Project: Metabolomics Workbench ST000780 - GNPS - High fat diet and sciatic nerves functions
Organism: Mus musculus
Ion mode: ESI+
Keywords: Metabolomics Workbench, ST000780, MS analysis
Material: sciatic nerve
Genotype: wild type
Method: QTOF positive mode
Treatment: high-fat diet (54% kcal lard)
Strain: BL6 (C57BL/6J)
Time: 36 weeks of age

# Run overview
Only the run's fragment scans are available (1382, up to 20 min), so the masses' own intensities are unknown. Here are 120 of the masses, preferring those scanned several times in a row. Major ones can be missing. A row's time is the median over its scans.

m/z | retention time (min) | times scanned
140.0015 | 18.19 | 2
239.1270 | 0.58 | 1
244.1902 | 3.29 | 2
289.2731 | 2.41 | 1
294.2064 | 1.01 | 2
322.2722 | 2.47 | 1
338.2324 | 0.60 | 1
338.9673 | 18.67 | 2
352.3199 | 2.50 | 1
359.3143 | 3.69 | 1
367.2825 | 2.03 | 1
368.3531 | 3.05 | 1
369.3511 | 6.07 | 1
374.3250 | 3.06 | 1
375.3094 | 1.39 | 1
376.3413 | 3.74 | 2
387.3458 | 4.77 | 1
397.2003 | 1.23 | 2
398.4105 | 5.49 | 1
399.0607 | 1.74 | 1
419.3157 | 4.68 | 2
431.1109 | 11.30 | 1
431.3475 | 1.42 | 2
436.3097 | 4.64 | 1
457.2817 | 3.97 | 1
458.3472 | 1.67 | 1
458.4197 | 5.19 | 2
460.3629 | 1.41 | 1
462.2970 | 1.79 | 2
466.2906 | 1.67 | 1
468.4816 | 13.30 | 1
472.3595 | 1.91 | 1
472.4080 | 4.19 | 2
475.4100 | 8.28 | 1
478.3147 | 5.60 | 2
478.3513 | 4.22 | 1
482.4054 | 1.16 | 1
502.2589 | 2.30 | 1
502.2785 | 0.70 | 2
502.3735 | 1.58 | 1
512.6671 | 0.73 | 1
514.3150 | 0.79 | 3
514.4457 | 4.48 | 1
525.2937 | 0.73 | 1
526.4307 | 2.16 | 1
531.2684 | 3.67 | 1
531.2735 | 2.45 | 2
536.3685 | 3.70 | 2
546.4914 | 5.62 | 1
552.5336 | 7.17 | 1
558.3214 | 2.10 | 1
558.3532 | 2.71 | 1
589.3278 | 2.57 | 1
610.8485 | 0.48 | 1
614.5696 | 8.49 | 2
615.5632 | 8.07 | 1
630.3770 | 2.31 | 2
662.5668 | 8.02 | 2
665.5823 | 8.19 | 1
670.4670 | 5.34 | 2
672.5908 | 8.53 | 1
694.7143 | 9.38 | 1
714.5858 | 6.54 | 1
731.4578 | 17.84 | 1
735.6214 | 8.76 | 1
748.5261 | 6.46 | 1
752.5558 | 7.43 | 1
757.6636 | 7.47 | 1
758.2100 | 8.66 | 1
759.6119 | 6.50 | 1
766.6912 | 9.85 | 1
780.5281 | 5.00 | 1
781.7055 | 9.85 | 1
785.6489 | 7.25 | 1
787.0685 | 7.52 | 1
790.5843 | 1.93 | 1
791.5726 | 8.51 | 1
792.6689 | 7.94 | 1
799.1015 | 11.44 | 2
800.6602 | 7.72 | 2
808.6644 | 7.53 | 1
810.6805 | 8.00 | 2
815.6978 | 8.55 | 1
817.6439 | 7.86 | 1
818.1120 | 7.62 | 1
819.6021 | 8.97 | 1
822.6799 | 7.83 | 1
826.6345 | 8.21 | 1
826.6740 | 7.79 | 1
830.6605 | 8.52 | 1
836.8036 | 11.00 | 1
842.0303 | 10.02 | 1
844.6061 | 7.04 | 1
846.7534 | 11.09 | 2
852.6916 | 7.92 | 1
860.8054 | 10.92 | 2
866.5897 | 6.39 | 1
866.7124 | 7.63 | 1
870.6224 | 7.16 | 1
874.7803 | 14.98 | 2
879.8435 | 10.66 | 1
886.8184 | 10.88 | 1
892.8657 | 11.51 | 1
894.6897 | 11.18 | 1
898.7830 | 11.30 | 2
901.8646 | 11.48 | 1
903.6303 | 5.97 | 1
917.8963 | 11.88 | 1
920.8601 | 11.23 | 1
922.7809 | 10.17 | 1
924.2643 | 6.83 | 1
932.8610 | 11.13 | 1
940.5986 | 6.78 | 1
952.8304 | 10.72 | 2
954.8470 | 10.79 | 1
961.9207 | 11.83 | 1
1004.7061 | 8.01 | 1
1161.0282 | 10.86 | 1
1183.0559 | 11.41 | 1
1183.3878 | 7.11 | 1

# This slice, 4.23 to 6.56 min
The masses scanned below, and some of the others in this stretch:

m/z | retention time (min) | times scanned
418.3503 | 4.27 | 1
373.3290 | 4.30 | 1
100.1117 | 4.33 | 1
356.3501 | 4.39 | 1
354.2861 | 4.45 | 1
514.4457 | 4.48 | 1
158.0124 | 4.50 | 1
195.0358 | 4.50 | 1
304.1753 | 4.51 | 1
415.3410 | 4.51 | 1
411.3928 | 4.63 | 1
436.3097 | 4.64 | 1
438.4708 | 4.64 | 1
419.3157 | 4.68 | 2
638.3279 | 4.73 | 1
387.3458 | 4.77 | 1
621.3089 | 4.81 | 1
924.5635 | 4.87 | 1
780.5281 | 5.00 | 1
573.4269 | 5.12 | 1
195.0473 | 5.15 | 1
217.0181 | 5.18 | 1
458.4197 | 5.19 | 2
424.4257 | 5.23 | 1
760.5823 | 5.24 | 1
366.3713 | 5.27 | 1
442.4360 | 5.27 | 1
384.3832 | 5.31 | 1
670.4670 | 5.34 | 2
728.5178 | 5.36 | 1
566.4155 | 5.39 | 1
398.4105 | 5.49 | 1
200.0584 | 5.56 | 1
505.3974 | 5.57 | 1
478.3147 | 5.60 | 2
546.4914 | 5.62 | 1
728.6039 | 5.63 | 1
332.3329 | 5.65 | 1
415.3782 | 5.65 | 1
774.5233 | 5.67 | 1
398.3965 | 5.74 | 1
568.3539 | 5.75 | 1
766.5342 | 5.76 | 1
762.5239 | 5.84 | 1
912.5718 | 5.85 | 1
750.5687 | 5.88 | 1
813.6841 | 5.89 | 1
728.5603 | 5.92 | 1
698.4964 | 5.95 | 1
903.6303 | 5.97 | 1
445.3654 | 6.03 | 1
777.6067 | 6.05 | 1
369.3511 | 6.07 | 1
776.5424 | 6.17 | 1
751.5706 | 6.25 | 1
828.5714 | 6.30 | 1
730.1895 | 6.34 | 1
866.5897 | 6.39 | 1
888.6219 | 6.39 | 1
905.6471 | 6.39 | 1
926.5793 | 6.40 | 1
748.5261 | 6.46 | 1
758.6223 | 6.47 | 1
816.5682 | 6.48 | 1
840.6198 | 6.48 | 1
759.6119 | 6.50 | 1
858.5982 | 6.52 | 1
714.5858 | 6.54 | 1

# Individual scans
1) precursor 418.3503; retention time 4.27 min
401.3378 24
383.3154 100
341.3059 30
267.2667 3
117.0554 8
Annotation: Likely formula C23H44O5 ([M+NH4]+, ion C23H48NO5+). Estimated probability 0.97.
Peak assignments: 117.0554 C5H9O3+; 341.3059 C21H41O3+; 383.3154 C23H43O4+

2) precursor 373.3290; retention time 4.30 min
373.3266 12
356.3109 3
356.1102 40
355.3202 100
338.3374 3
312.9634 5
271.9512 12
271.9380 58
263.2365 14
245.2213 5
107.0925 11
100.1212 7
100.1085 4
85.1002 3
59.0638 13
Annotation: Best ion formula, uncertain: C22H45O4+. A better scan would help confirm this.

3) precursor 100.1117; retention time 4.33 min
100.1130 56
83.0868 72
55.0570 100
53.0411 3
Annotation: Best ion formula, uncertain: C6H14N+. A better scan would help confirm this.

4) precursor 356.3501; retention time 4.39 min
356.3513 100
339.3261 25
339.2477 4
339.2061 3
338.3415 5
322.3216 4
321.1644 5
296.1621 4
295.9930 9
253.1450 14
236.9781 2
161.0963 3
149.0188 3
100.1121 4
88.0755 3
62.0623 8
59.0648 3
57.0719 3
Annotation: Best ion formula, uncertain: C22H46NO2+.

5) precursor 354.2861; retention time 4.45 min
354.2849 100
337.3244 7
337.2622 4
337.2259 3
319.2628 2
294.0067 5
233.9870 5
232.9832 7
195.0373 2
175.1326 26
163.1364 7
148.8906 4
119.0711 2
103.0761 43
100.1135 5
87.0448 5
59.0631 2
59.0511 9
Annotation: Neutral losses: NH3 to 337.2622. Small ions: 119.0711 C5H11O3+, 103.0761 C5H11O2+, 87.0448 C4H7O2+.

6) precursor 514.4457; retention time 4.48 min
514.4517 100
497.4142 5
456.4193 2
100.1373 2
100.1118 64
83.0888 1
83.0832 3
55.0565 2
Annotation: Small ions: 100.1118 C6H14N+. Tentative formulas, best first: C30H60NO5+ 0.56.

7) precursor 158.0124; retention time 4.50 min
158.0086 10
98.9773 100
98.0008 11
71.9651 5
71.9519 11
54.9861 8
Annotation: Likely inorganic or metal-containing ion. Estimated probability 0.80.

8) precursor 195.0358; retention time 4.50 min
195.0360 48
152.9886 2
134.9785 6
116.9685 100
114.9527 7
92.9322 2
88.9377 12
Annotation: Likely inorganic or metal-containing ion. Estimated probability 0.80.

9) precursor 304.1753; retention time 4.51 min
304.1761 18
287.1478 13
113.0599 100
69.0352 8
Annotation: Tentatively C=C(C)C(=O)OCCOCCOCCOC(=O)C(=C)C or a related isomer (C14H22O6, [M+NH4]+). Estimated probability 0.52. Likely class: Carboxylic acids and derivatives.
Chance of each structure for C14H22O6 [M+NH4]+: C=C(C)C(=O)OCCOCCOCCOC(=O)C(=C)C 47%; something else 53%
Peak assignments: 113.0599 C6H9O2+; 287.1478 C14H23O6+; 304.1761 C14H26NO6+ precursor

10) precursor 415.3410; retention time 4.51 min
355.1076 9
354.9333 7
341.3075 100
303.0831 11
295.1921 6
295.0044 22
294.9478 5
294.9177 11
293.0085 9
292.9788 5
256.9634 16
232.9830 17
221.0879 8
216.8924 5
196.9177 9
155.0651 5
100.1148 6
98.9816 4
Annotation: Likely formula C24H46O5 ([M+H]+, ion C24H47O5+). A better scan would help confirm this. Estimated probability 0.92.
Peak assignments: 341.3075 C21H41O3+

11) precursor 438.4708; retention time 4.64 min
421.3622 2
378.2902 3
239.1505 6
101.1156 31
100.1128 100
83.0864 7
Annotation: Small ions: 100.1128 C6H14N+, 83.0864 C6H11+.

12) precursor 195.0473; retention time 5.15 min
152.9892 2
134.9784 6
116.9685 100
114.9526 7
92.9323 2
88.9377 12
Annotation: Likely inorganic or metal-containing ion. Estimated probability 0.80.

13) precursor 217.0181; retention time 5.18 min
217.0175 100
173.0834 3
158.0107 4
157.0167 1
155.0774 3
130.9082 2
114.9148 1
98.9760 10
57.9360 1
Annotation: Probably not a sample metabolite as such: iron adduct ion, FeC10H11NO+. Estimated probability 0.55.

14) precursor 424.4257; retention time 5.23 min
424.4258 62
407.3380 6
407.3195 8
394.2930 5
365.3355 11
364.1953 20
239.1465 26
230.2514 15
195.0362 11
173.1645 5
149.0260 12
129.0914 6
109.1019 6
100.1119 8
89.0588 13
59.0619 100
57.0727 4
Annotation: Small ions: 129.0914 C7H13O2+, 109.1019 C8H13+, 100.1119 C6H14N+.

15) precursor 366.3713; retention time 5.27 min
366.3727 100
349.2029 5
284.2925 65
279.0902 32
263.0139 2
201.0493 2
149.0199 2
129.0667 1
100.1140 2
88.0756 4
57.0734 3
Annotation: Best ion formula, uncertain: C24H48NO+.

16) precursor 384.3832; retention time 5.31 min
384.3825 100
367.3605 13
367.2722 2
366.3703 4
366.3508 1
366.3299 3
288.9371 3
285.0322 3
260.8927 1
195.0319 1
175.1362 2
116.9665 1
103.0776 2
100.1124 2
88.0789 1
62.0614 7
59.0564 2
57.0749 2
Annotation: N-acylethanolamine; NAE 22:0; C24H49NO2; [M+H]+.
Peak assignments: 100.1124 C6H14N+; 384.3825 C24H50NO2+ precursor

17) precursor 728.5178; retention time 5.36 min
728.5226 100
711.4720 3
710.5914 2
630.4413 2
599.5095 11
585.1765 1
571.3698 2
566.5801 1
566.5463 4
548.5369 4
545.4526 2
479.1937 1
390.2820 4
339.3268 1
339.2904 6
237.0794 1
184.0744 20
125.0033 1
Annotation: Fragments are those of a phosphatidylcholine. Mass fits PC 32:3, C40H74NO8P, as [M+H]+.
Peak assignments: 184.0744 C5H15NO4P+; 339.2904 C21H39O3+; 390.2820 C27H36NO+; 728.5226 C40H75NO8P+ precursor

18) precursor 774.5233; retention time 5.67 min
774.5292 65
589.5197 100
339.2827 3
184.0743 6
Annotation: Lipid: PS 35:2 (C41H76NO10P, [M+H]+).
Peak assignments: 589.5197 C38H69O4+; 774.5292 C41H77NO10P+ precursor

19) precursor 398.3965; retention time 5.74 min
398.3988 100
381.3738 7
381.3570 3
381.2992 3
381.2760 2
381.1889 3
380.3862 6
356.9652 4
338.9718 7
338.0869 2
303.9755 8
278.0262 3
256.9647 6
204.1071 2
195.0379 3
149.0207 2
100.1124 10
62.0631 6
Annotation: Best ion formula, uncertain: C25H52NO2+. A better scan would help confirm this.

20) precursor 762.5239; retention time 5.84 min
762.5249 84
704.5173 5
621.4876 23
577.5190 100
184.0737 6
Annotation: Lipid: PS 34:1 (C40H76NO10P, [M+H]+).
Peak assignments: 577.5190 C37H69O4+; 621.4876 C34H70O7P+; 762.5249 C40H77NO10P+ precursor

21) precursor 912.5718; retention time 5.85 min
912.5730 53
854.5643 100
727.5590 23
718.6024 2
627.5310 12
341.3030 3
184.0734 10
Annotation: The ion is C52H83NO10P+.

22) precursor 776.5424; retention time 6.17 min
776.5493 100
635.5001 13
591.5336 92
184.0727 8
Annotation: phosphatidylserine; PS 35:1; C41H78NO10P; [M+H]+.
Peak assignments: 591.5336 C38H71O4+; 635.5001 C35H72O7P+; 776.5493 C41H79NO10P+ precursor

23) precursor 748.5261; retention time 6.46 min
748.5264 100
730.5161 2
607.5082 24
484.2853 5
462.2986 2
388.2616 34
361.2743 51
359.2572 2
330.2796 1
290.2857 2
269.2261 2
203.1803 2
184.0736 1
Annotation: Tentatively the lipid PE O-38:7 (C43H74NO7P, [M+H]+). Estimated probability 0.58.
Peak assignments: 203.1803 C15H23+; 361.2743 C23H37O3+; 388.2616 C20H39NO4P+; 484.2853 C25H43NO6P+; 730.5161 C43H73NO6P+; 748.5264 C43H75NO7P+ precursor

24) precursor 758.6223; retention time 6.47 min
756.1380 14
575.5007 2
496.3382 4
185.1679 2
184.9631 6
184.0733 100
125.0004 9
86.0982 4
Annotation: Likely the lipid SM 38:2;O2 (C43H85N2O6P, [M+H]+). The selected precursor is its M+1 isotope peak. Estimated probability 0.78.

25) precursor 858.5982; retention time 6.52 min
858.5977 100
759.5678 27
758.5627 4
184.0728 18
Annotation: Likely formula C50H84NO8P ([M+H]+, ion C50H85NO8P+). Estimated probability 0.90. Likely class: Glycerophospholipids.
Peak assignments: 184.0728 C5H15NO4P+; 758.5627 C49H77NO3P+; 759.5678 C46H80O6P+; 858.5977 C50H85NO8P+ precursor

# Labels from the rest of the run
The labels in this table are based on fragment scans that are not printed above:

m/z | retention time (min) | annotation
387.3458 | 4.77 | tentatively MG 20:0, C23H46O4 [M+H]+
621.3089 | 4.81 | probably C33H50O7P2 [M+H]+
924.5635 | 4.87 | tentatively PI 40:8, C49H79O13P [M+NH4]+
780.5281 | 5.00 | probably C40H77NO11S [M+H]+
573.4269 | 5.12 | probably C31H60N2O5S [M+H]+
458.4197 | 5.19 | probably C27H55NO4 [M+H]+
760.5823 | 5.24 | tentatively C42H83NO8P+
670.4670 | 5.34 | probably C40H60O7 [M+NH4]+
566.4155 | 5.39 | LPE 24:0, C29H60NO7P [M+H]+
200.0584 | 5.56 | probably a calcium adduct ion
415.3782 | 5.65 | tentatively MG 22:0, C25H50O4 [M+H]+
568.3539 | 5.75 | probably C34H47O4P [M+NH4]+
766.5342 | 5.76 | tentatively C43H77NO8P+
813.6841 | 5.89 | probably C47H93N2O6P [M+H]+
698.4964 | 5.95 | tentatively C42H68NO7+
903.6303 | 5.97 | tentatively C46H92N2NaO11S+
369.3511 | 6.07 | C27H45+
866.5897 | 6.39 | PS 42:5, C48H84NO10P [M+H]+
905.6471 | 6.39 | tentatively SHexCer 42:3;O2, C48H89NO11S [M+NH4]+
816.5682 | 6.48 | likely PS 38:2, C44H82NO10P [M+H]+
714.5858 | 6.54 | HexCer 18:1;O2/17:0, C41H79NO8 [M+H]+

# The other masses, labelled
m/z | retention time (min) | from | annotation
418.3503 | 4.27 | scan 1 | probably C23H44O5 [M+NH4]+
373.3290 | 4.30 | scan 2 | tentatively C22H45O4+
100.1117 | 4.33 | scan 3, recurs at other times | tentatively C6H14N+ (perhaps background, or a peak's tail)
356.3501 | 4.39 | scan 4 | tentatively C22H46NO2+
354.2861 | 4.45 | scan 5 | unassigned
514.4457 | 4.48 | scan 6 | unassigned
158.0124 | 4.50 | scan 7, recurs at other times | probably an inorganic or metal-containing ion (perhaps background, or a peak's tail)
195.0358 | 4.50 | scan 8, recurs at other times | probably an inorganic or metal-containing ion (perhaps background, or a peak's tail)
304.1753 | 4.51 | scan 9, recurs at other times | tentatively C=C(C)C(=O)OCCOCCOCCOC(=O)C(=C)C or an isomer, C14H22O6 [M+NH4]+, usually a lab contaminant (perhaps background, or a peak's tail)
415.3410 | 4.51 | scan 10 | probably C24H46O5 [M+H]+
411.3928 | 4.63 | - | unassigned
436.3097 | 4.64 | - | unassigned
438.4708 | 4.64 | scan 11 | unassigned
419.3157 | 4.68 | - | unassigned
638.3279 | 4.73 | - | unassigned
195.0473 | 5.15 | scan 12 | probably an inorganic or metal-containing ion
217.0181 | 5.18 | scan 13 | probably an iron adduct ion
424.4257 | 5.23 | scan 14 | unassigned
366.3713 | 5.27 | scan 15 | tentatively C24H48NO+
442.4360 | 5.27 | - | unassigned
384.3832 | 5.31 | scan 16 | NAE 22:0, C24H49NO2 [M+H]+
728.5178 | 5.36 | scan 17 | PC 32:3, C40H74NO8P [M+H]+
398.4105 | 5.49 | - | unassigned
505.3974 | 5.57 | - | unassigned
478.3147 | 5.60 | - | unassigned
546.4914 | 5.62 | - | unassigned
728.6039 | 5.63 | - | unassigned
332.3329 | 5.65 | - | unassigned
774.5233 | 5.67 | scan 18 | PS 35:2, C41H76NO10P [M+H]+
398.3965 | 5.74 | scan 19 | tentatively C25H52NO2+
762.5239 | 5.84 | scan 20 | PS 34:1, C40H76NO10P [M+H]+
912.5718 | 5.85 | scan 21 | probably C52H83NO10P+
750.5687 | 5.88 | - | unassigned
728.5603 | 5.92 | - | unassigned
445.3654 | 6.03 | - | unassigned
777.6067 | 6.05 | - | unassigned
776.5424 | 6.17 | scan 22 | PS 35:1, C41H78NO10P [M+H]+
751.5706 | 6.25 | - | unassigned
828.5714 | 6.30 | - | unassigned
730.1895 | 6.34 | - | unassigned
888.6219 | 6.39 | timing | probably [M+H]+ of the molecule that gives 905.6471 (tentatively SHexCer 42:3;O2)
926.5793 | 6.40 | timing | probably [M+K]+ of the molecule that gives 905.6471 (tentatively SHexCer 42:3;O2)
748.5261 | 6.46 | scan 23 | tentatively PE O-38:7, C43H74NO7P [M+H]+
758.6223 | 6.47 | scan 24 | perhaps an isotope peak of C43H86N2O6P+
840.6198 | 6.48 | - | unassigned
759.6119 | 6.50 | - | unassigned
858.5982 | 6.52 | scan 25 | probably C50H84NO8P [M+H]+

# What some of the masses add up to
- At 6.39 min, 3 masses probably come from one molecule, tentatively SHexCer 42:3;O2 (C48H89NO11S): 905.6471 [M+NH4]+, 888.6219 [M+H]+ and 926.5793 [M+K]+.